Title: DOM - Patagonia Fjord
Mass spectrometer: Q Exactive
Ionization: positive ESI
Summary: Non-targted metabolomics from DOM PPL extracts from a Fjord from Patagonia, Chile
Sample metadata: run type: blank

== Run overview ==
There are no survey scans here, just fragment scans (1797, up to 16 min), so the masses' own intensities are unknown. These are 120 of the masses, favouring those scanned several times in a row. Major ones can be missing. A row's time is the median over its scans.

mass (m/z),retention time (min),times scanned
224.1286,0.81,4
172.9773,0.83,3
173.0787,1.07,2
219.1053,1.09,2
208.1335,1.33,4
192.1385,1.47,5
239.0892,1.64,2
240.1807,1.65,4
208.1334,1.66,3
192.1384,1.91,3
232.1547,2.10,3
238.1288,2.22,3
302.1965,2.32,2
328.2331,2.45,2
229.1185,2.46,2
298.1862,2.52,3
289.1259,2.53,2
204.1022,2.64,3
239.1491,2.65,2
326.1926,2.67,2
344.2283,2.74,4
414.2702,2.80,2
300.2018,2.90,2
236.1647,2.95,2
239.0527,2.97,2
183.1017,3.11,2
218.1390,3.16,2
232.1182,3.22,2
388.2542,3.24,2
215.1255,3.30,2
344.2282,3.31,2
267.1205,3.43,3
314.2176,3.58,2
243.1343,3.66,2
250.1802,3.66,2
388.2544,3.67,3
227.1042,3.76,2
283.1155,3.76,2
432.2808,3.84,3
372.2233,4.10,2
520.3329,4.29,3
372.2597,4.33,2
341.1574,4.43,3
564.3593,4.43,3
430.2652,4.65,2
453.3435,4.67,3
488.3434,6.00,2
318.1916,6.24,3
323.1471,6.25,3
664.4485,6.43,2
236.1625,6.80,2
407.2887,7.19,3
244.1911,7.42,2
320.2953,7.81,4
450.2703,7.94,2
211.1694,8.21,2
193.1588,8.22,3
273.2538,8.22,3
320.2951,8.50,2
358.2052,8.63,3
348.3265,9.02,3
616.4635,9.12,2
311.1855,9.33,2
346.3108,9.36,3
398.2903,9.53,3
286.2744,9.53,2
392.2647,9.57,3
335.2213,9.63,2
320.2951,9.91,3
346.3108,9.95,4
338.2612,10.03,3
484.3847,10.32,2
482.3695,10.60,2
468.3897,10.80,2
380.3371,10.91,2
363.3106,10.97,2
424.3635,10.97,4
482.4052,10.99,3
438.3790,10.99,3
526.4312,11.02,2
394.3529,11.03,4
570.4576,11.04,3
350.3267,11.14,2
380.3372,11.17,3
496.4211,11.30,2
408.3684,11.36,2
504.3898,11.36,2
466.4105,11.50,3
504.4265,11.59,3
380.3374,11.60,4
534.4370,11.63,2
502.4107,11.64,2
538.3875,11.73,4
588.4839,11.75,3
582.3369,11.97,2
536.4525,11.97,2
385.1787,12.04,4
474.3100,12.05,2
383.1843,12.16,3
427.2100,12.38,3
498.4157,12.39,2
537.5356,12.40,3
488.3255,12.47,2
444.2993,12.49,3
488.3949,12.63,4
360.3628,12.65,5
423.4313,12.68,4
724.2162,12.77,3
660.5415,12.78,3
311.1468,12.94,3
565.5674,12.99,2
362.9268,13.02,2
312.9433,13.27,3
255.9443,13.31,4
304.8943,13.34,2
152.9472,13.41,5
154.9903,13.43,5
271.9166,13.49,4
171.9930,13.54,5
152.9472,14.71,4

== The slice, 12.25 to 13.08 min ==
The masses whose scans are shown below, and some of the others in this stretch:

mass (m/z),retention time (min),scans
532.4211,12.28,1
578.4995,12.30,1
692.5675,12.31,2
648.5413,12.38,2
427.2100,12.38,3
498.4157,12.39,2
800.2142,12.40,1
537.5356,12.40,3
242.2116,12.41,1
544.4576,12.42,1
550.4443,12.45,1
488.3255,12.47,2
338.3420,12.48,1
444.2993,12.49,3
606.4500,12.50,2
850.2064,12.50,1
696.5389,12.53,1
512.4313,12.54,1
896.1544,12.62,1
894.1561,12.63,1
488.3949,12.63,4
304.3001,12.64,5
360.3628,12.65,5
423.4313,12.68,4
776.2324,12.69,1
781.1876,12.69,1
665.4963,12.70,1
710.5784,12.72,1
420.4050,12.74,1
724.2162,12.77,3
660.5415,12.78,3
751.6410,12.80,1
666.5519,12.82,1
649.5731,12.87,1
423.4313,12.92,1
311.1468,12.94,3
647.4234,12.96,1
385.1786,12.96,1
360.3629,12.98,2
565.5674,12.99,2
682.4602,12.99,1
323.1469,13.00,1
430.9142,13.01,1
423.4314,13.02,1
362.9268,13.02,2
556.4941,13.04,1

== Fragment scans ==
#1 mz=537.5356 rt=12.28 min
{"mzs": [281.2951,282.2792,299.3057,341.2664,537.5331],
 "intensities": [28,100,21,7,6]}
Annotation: Tentatively N-[2-(hexadecanoylamino)ethyl]hexadecanamide, CCCCCCCCCCCCCCCC(=O)NCCNC(=O)CCCCCCCCCCCCCCC or a related isomer (C34H68N2O2, [M+H]+). Confidence 0.51.
Structure candidates for C34H68N2O2 [M+H]+, most likely first:
N-[2-(hexadecanoylamino)ethyl]hexadecanamide, CCCCCCCCCCCCCCCC(=O)NCCNC(=O)CCCCCCCCCCCCCCC, p=0.42
2-hexyl-N-[2-(2-hexyldecanoylamino)ethyl]decanamide, CCCCCCCCC(CCCCCC)C(=O)NCCNC(=O)C(CCCCCC)CCCCCCCC, p=0.04
not listed, p=0.54
Fragment ions:
281.2951 C18H37N2+
282.2792 C18H36NO+
299.3057 C18H39N2O+
537.5331 C34H69N2O2+ precursor

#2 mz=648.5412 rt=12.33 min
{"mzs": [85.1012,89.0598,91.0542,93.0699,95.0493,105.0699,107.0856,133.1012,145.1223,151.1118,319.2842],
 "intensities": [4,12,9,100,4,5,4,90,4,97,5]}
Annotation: Tentative formulas, best first: C36H74NO8+ 0.90. Assuming C36H74NO8+: fragments: 319.2842 C18H39O4+, 151.1118 C10H15O+, 133.1012 C10H13+, 105.0699 C8H9+, 93.0699 C7H9+, 91.0542 C7H7+, 85.1012 C6H13+. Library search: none.

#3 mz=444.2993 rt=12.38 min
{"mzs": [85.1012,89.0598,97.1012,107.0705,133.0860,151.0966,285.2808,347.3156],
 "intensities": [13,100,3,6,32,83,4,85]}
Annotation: Likely 2-[2-(2-tetradecoxyethoxy)ethoxy]ethyl hydrogen sulfate, CCCCCCCCCCCCCCOCCOCCOCCOS(=O)(=O)O or a close isomer (C20H42O7S, [M+NH4]+). Confidence 0.72.
Fragment ions:
85.1012 C6H13+
89.0598 C4H9O2+
107.0705 C4H11O3+
133.0860 C6H13O3+
151.0966 C6H15O4+
347.3156 C20H43O4+

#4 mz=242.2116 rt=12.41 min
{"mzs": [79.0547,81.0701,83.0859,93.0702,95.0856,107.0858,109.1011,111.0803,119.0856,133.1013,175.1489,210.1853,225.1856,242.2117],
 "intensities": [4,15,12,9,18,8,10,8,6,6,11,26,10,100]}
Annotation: Tentatively methyl (Z)-13-aminotridec-8-enoate, COC(=O)CCCCCCC=CCCCCN or a related isomer (C14H27NO2, [M+H]+). Confidence 0.54.
Fragment ions:
79.0547 C6H7+
81.0701 C6H9+
83.0859 C6H11+
93.0702 C7H9+
95.0856 C7H11+
107.0858 C8H11+
109.1011 C8H13+
111.0803 C7H11O+
119.0856 C9H11+
133.1013 C10H13+
175.1489 C13H19+
210.1853 C13H24NO+
225.1856 C14H25O2+
242.2117 C14H28NO2+ precursor

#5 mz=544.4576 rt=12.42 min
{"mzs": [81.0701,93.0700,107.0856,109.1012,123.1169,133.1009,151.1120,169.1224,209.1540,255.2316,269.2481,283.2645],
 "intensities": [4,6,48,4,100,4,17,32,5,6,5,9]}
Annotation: Tentative composition C31H62NO6+. Confidence 0.83.
Fragment ions:
81.0701 C6H9+
93.0700 C7H9+
107.0856 C8H11+
109.1012 C8H13+
123.1169 C9H15+
133.1009 C10H13+
151.1120 C10H15O+
169.1224 C10H17O2+
209.1540 C13H21O2+
255.2316 C16H31O2+
269.2481 C17H33O2+

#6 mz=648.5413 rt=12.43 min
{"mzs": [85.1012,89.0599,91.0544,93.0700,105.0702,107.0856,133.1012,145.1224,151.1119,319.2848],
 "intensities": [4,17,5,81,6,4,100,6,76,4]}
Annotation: Tentative formulas, best first: C36H74NO8+ 0.85. Assuming C36H74NO8+: peaks explained: 151.1119 C10H15O+, 145.1224 C8H17O2+, 133.1012 C10H13+, 105.0702 C8H9+, 93.0700 C7H9+, 91.0544 C7H7+. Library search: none.

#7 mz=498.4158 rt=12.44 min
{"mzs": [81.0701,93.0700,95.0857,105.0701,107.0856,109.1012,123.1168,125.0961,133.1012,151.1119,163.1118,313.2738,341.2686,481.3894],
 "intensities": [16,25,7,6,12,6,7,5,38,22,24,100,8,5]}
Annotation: Tentative composition C29H56NO5+.
Fragment ions:
81.0701 C6H9+
93.0700 C7H9+
95.0857 C7H11+
105.0701 C8H9+
107.0856 C8H11+
109.1012 C8H13+
123.1168 C9H15+
125.0961 C8H13O+
133.1012 C10H13+
151.1119 C10H15O+
163.1118 C11H15O+
313.2738 C19H37O3+
341.2686 C20H37O4+
481.3894 C29H53O5+

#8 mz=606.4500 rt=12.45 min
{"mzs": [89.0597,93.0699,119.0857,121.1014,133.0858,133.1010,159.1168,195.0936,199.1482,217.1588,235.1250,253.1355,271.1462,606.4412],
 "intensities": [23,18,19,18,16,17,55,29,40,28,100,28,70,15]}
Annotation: Tentative formulas, best first: C32H65NO7P+ 0.87. Top candidate: [M+H]+ of C32H64NO7P. Assuming C32H65NO7P+: assigned product ions: 271.1462 C14H24O3P+, 217.1588 C15H21O+, 199.1482 C15H19+, 159.1168 C12H15+, 133.1010 C10H13+, 121.1014 C9H13+, 119.0857 C9H11+, 93.0699 C7H9+. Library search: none.

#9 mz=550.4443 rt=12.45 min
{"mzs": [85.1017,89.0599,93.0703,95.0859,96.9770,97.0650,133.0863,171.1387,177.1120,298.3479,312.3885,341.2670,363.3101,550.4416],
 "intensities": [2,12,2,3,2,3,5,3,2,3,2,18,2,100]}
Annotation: Low-mass fragments fit 171.1387 C10H19O2+, 133.0863 C6H13O3+, 97.0650 C6H9O+, 95.0859 C7H11+, 93.0703 C7H9+, 89.0599 C4H9O2+, 85.1017 C6H13+. Possible markers: 133.0863 (polyethylene glycol unit), 89.0599 (polyethylene glycol unit). Formula: undetermined. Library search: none.

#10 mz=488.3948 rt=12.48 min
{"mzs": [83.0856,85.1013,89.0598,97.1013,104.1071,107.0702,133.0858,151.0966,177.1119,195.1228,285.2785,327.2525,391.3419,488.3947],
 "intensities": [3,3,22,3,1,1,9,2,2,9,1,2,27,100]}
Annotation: Tentative composition C27H54NO6+. Confidence 0.64.
Fragment ions:
83.0856 C6H11+
85.1013 C6H13+
97.1013 C7H13+
104.1071 C5H14NO+
107.0702 C4H11O3+
151.0966 C6H15O4+
195.1228 C8H19O5+
327.2525 C19H35O4+
391.3419 C22H47O5+
488.3947 C27H54NO6+ precursor

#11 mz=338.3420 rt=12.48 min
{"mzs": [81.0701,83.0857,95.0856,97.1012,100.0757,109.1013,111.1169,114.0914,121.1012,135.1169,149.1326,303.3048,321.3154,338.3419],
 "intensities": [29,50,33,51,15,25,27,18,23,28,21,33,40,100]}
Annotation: Likely formula C22H43NO ([M+H]+, ion C22H44NO+). Confidence 0.97.
Fragment ions:
81.0701 C6H9+
83.0857 C6H11+
95.0856 C7H11+
97.1012 C7H13+
100.0757 C5H10NO+
109.1013 C8H13+
111.1169 C8H15+
114.0914 C6H12NO+
121.1012 C9H13+
135.1169 C10H15+
149.1326 C11H17+
303.3048 C22H39+
321.3154 C22H41O+
338.3419 C22H44NO+ precursor

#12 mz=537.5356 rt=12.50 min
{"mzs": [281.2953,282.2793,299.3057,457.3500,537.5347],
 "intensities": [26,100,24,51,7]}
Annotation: Tentatively N-[2-(hexadecanoylamino)ethyl]hexadecanamide, CCCCCCCCCCCCCCCC(=O)NCCNC(=O)CCCCCCCCCCCCCCC or a related isomer (C34H68N2O2, [M+H]+). Confidence 0.50.
Structure candidates for C34H68N2O2 [M+H]+, most likely first:
N-[2-(hexadecanoylamino)ethyl]hexadecanamide, CCCCCCCCCCCCCCCC(=O)NCCNC(=O)CCCCCCCCCCCCCCC, p=0.41
2-hexyl-N-[2-(2-hexyldecanoylamino)ethyl]decanamide, CCCCCCCCC(CCCCCC)C(=O)NCCNC(=O)C(CCCCCC)CCCCCCCC, p=0.04
not listed, p=0.55
Fragment ions:
281.2953 C18H37N2+
282.2793 C18H36NO+
299.3057 C18H39N2O+
537.5347 C34H69N2O2+ precursor

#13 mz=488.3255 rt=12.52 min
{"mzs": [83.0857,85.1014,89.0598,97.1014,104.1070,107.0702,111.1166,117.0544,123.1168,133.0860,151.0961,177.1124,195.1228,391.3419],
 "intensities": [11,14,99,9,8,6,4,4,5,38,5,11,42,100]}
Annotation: Likely CCCCCCCCCCCCCCOCCOCCOCCOCCOS(=O)(=O)O or a close isomer (C22H46O8S, [M+NH4]+). Confidence 0.74.
Fragment ions:
83.0857 C6H11+
85.1014 C6H13+
89.0598 C4H9O2+
97.1014 C7H13+
107.0702 C4H11O3+
111.1166 C8H15+
117.0544 C5H9O3+
123.1168 C9H15+
133.0860 C6H13O3+
151.0961 C6H15O4+
177.1124 C8H17O4+
195.1228 C8H19O5+
391.3419 C22H47O5+

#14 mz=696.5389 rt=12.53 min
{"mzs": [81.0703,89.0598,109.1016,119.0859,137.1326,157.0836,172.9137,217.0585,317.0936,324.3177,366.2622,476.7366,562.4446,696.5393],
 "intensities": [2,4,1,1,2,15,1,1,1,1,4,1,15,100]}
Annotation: Low-mass fragments fit 137.1326 C10H17+, 119.0859 C9H11+, 109.1016 C8H13+, 89.0598 C4H9O2+, 81.0703 C6H9+. Possible markers: 89.0598 (polyethylene glycol unit). Tentative formulas, best first: C38H75NNaO8+ 0.41. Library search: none.

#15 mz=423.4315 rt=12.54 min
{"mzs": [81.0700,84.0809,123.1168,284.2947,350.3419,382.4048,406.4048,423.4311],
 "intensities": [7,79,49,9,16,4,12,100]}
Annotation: Likely N-(2,2,6,6-tetramethylpiperidin-4-yl)octadecanamide, CCCCCCCCCCCCCCCCCC(=O)NC1CC(C)(C)NC(C)(C)C1 or a close isomer (C27H54N2O, [M+H]+). Confidence 0.72.
Fragment ions:
81.0700 C6H9+
84.0809 C5H10N+
123.1168 C9H15+
284.2947 C18H38NO+
350.3419 C23H44NO+
382.4048 C25H52NO+
406.4048 C27H52NO+
423.4311 C27H55N2O+ precursor

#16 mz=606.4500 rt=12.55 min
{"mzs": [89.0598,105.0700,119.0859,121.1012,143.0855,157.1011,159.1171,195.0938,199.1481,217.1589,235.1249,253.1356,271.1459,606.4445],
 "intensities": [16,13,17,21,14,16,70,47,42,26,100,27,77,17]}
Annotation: Tentative formulas, best first: C32H65NO7P+ 0.85. Top candidate: [M+H]+ of C32H64NO7P. Assuming C32H65NO7P+: fragment formulas: 271.1459 C14H24O3P+, 217.1589 C15H21O+, 199.1481 C15H19+, 159.1171 C12H15+, 157.1011 C12H13+, 143.0855 C11H11+, 121.1012 C9H13+, 119.0859 C9H11+, 105.0700 C8H9+. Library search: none.

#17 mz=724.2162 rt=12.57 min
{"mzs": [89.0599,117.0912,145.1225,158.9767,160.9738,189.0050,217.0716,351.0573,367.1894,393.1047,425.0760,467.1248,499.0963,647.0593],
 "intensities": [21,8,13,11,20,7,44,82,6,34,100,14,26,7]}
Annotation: Low-mass fragments fit 145.1225 C8H17O2+, 117.0912 C6H13O2+, 89.0599 C4H9O2+. Possible markers: 89.0599 (polyethylene glycol unit). Formula: undetermined. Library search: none.

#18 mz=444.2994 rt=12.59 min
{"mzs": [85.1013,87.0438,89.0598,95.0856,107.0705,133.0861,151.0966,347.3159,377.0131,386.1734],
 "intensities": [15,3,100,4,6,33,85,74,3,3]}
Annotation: Likely 2-[2-(2-tetradecoxyethoxy)ethoxy]ethyl hydrogen sulfate, CCCCCCCCCCCCCCOCCOCCOCCOS(=O)(=O)O or a close isomer (C20H42O7S, [M+NH4]+). Confidence 0.71.
Fragment ions:
85.1013 C6H13+
89.0598 C4H9O2+
95.0856 C7H11+
107.0705 C4H11O3+
133.0861 C6H13O3+
151.0966 C6H15O4+
347.3159 C20H43O4+

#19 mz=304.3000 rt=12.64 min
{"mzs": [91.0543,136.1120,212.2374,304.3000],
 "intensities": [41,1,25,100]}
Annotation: Ion formula C21H38N+; adduct and structure open. Confidence 1.00. Likely class: Benzene and substituted derivatives.
Fragment ions:
91.0543 C7H7+
212.2374 C14H30N+
304.3000 C21H38N+ precursor

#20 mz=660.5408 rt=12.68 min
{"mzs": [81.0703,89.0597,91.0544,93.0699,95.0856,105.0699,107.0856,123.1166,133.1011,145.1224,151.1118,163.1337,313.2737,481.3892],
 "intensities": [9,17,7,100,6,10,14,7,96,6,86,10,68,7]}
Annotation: Likely formula C37H70O8 ([M+NH4]+, ion C37H74NO8+). Confidence 0.82.
Fragment ions:
81.0703 C6H9+
91.0544 C7H7+
93.0699 C7H9+
95.0856 C7H11+
105.0699 C8H9+
107.0856 C8H11+
123.1166 C9H15+
133.1011 C10H13+
145.1224 C8H17O2+
151.1118 C10H15O+
163.1337 C8H19O3+
313.2737 C19H37O3+

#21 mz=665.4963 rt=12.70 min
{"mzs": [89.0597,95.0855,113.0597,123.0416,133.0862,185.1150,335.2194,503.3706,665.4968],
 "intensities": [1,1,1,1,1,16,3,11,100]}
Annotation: Comes out with scan 20, and together they fit one molecule, C37H70O8, as [M+NH4]+ there and [M+Na]+ here. That would make the ion C37H70NaO8+.
Fragment ions:
123.0416 C5H8NaO2+
185.1150 C8H18NaO3+
335.2194 C18H32NaO4+
503.3706 C29H52NaO5+
665.4968 C37H70NaO8+ precursor

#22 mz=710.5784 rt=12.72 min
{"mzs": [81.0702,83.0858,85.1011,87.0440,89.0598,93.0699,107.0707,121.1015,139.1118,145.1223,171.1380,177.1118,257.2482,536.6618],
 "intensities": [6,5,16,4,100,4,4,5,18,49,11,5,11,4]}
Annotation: Low-mass fragments fit 171.1380 C10H19O2+, 145.1223 C8H17O2+, 139.1118 C9H15O+, 89.0598 C4H9O2+, 85.1011 C6H13+, 81.0702 C6H9+. Possible markers: 89.0598 (polyethylene glycol unit). Tentative formulas, best first: C38H80NO10+ 0.42. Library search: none.

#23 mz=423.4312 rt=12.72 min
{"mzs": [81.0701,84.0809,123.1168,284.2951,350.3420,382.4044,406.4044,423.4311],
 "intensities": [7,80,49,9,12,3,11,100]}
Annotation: Likely N-(2,2,6,6-tetramethylpiperidin-4-yl)octadecanamide, CCCCCCCCCCCCCCCCCC(=O)NC1CC(C)(C)NC(C)(C)C1 or a close isomer (C27H54N2O, [M+H]+). Confidence 0.72.
Fragment ions:
81.0701 C6H9+
84.0809 C5H10N+
123.1168 C9H15+
284.2951 C18H38NO+
350.3420 C23H44NO+
382.4044 C25H52NO+
406.4044 C27H52NO+
423.4311 C27H55N2O+ precursor

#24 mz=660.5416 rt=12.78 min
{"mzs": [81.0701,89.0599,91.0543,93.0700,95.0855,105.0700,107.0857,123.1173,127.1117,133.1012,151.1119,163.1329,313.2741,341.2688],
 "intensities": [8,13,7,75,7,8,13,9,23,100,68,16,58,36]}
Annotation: Likely formula C37H70O8 ([M+NH4]+, ion C37H74NO8+). Confidence 0.82.
Fragment ions:
81.0701 C6H9+
91.0543 C7H7+
93.0700 C7H9+
95.0855 C7H11+
105.0700 C8H9+
107.0857 C8H11+
123.1173 C9H15+
127.1117 C8H15O+
133.1012 C10H13+
151.1119 C10H15O+
163.1329 C8H19O3+
313.2741 C19H37O3+
341.2688 C20H37O4+

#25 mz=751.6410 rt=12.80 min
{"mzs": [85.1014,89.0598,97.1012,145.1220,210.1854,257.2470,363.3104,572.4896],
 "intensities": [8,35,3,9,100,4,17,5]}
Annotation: Low-mass fragments fit 89.0598 C4H9O2+, 85.1014 C6H13+. Possible markers: 89.0598 (polyethylene glycol unit). Formula: undetermined. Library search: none.

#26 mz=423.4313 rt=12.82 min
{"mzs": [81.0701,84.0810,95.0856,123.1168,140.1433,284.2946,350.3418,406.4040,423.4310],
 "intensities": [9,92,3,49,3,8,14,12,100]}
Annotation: Likely N-(2,2,6,6-tetramethylpiperidin-4-yl)octadecanamide, CCCCCCCCCCCCCCCCCC(=O)NC1CC(C)(C)NC(C)(C)C1 or a close isomer (C27H54N2O, [M+H]+). Confidence 0.72.
Fragment ions:
81.0701 C6H9+
84.0810 C5H10N+
123.1168 C9H15+
284.2946 C18H38NO+
350.3418 C23H44NO+
406.4040 C27H52NO+
423.4310 C27H55N2O+ precursor

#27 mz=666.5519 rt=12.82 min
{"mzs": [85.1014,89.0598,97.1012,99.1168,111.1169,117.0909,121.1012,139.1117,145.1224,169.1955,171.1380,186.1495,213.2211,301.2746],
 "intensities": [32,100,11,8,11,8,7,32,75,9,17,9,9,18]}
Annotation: Tentative composition C36H76NO9+. Confidence 0.58.
Fragment ions:
85.1014 C6H13+
97.1012 C7H13+
99.1168 C7H15+
111.1169 C8H15+
117.0909 C6H13O2+
121.1012 C9H13+
139.1117 C9H15O+
145.1224 C8H17O2+
169.1955 C12H25+
171.1380 C10H19O2+
186.1495 C10H20NO2+
213.2211 C14H29O+
301.2746 C18H37O3+

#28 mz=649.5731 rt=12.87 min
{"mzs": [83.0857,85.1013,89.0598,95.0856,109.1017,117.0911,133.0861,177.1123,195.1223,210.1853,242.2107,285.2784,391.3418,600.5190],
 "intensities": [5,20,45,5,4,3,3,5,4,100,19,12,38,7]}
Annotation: Low-mass fragments fit 89.0598 C4H9O2+, 85.1013 C6H13+. Possible markers: 89.0598 (polyethylene glycol unit). Tentative formulas, best first: C36H77N2O7+ 0.42. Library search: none.

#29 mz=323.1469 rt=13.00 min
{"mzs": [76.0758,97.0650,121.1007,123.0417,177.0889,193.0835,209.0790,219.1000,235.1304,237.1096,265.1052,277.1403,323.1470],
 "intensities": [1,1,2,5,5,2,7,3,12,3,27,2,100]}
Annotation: Likely formula C15H24O6 ([M+Na]+, ion C15H24NaO6+). Confidence 0.97.
Fragment ions:
97.0650 C6H9O+
121.1007 C9H13+
123.0417 C5H8NaO2+
177.0889 C9H14NaO2+
193.0835 C9H14NaO3+
209.0790 C9H14NaO4+
219.1000 C11H16NaO3+
235.1304 C12H20NaO3+
237.1096 C11H18NaO4+
265.1052 C12H18NaO5+
277.1403 C14H22NaO4+
323.1470 C15H24NaO6+ precursor

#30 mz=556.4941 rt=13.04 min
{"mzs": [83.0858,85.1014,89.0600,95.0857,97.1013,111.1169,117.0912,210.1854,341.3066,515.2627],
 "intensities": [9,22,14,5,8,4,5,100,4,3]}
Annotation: Tentative composition C33H66NO5+. Confidence 0.83.
Fragment ions:
83.0858 C6H11+
85.1014 C6H13+
95.0857 C7H11+
97.1013 C7H13+
111.1169 C8H15+
117.0912 C6H13O2+
210.1854 C13H24NO+

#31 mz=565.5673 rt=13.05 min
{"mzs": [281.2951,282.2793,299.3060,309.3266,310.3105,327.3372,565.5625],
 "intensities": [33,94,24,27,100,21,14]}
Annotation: Likely N-[2-(hexadecanoylamino)ethyl]octadecanamide, CCCCCCCCCCCCCCCCCC(=O)NCCNC(=O)CCCCCCCCCCCCCCC or a close isomer (C36H72N2O2, [M+H]+). Confidence 0.73. Likely class: Fatty Acyls.
Fragment ions:
281.2951 C18H37N2+
282.2793 C18H36NO+
299.3060 C18H39N2O+
309.3266 C20H41N2+
310.3105 C20H40NO+
327.3372 C20H43N2O+
565.5625 C36H73N2O2+ precursor

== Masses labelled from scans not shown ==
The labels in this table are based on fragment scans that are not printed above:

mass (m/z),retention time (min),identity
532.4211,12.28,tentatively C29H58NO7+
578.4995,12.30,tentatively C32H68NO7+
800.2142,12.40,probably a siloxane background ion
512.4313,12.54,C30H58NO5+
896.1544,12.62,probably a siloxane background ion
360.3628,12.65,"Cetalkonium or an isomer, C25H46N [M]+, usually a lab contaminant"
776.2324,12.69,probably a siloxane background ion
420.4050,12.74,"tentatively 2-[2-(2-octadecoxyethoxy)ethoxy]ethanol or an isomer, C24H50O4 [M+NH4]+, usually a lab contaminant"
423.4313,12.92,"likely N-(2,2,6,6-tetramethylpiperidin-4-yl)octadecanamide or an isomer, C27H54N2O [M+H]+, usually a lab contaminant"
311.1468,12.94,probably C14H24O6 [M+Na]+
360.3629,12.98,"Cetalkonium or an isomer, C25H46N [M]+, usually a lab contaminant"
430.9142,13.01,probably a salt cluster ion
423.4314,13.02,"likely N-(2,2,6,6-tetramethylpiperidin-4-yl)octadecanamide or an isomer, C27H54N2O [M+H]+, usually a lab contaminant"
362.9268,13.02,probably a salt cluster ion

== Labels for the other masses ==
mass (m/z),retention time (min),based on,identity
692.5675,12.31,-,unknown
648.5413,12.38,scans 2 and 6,unknown
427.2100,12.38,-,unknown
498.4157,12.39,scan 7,tentatively C29H56NO5+
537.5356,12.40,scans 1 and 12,"tentatively N-[2-(hexadecanoylamino)ethyl]hexadecanamide or an isomer, C34H68N2O2 [M+H]+, usually a lab contaminant"
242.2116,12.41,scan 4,"tentatively methyl (Z)-13-aminotridec-8-enoate or an isomer, C14H27NO2 [M+H]+"
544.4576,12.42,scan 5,tentatively C31H62NO6+
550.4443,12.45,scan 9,unknown
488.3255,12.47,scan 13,"likely CCCCCCCCCCCCCCOCCOCCOCCOCCOS(=O)(=O)O or an isomer, C22H46O8S [M+NH4]+, usually a lab contaminant"
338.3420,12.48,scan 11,probably C22H43NO [M+H]+
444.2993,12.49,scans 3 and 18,"likely 2-[2-(2-tetradecoxyethoxy)ethoxy]ethyl hydrogen sulfate or an isomer, C20H42O7S [M+NH4]+, usually a lab contaminant"
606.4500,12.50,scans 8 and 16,unknown
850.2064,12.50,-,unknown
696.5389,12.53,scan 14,unknown
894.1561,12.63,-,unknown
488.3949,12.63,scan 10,tentatively C27H54NO6+
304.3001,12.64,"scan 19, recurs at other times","C21H38N+ (perhaps background, or a peak's tail)"
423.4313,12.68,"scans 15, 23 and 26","likely N-(2,2,6,6-tetramethylpiperidin-4-yl)octadecanamide or an isomer, C27H54N2O [M+H]+, usually a lab contaminant"
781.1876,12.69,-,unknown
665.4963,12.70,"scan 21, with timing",probably [M+Na]+ of the molecule that gives 660.5415 (C37H70O8)
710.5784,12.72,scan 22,unknown
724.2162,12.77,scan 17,unknown
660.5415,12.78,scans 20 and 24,probably C37H70O8 [M+NH4]+
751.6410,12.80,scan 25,unknown
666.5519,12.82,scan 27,tentatively C36H76NO9+
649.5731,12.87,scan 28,unknown
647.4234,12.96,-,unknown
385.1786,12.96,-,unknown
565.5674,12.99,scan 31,"likely N-[2-(hexadecanoylamino)ethyl]octadecanamide or an isomer, C36H72N2O2 [M+H]+, usually a lab contaminant"
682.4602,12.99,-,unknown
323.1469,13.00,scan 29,probably C15H24O6 [M+Na]+
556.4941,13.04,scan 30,tentatively C33H66NO5+

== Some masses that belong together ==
- At 12.78 min, 2 masses probably come from one molecule, C37H70O8: 660.5415 [M+NH4]+ and 665.4963 [M+Na]+.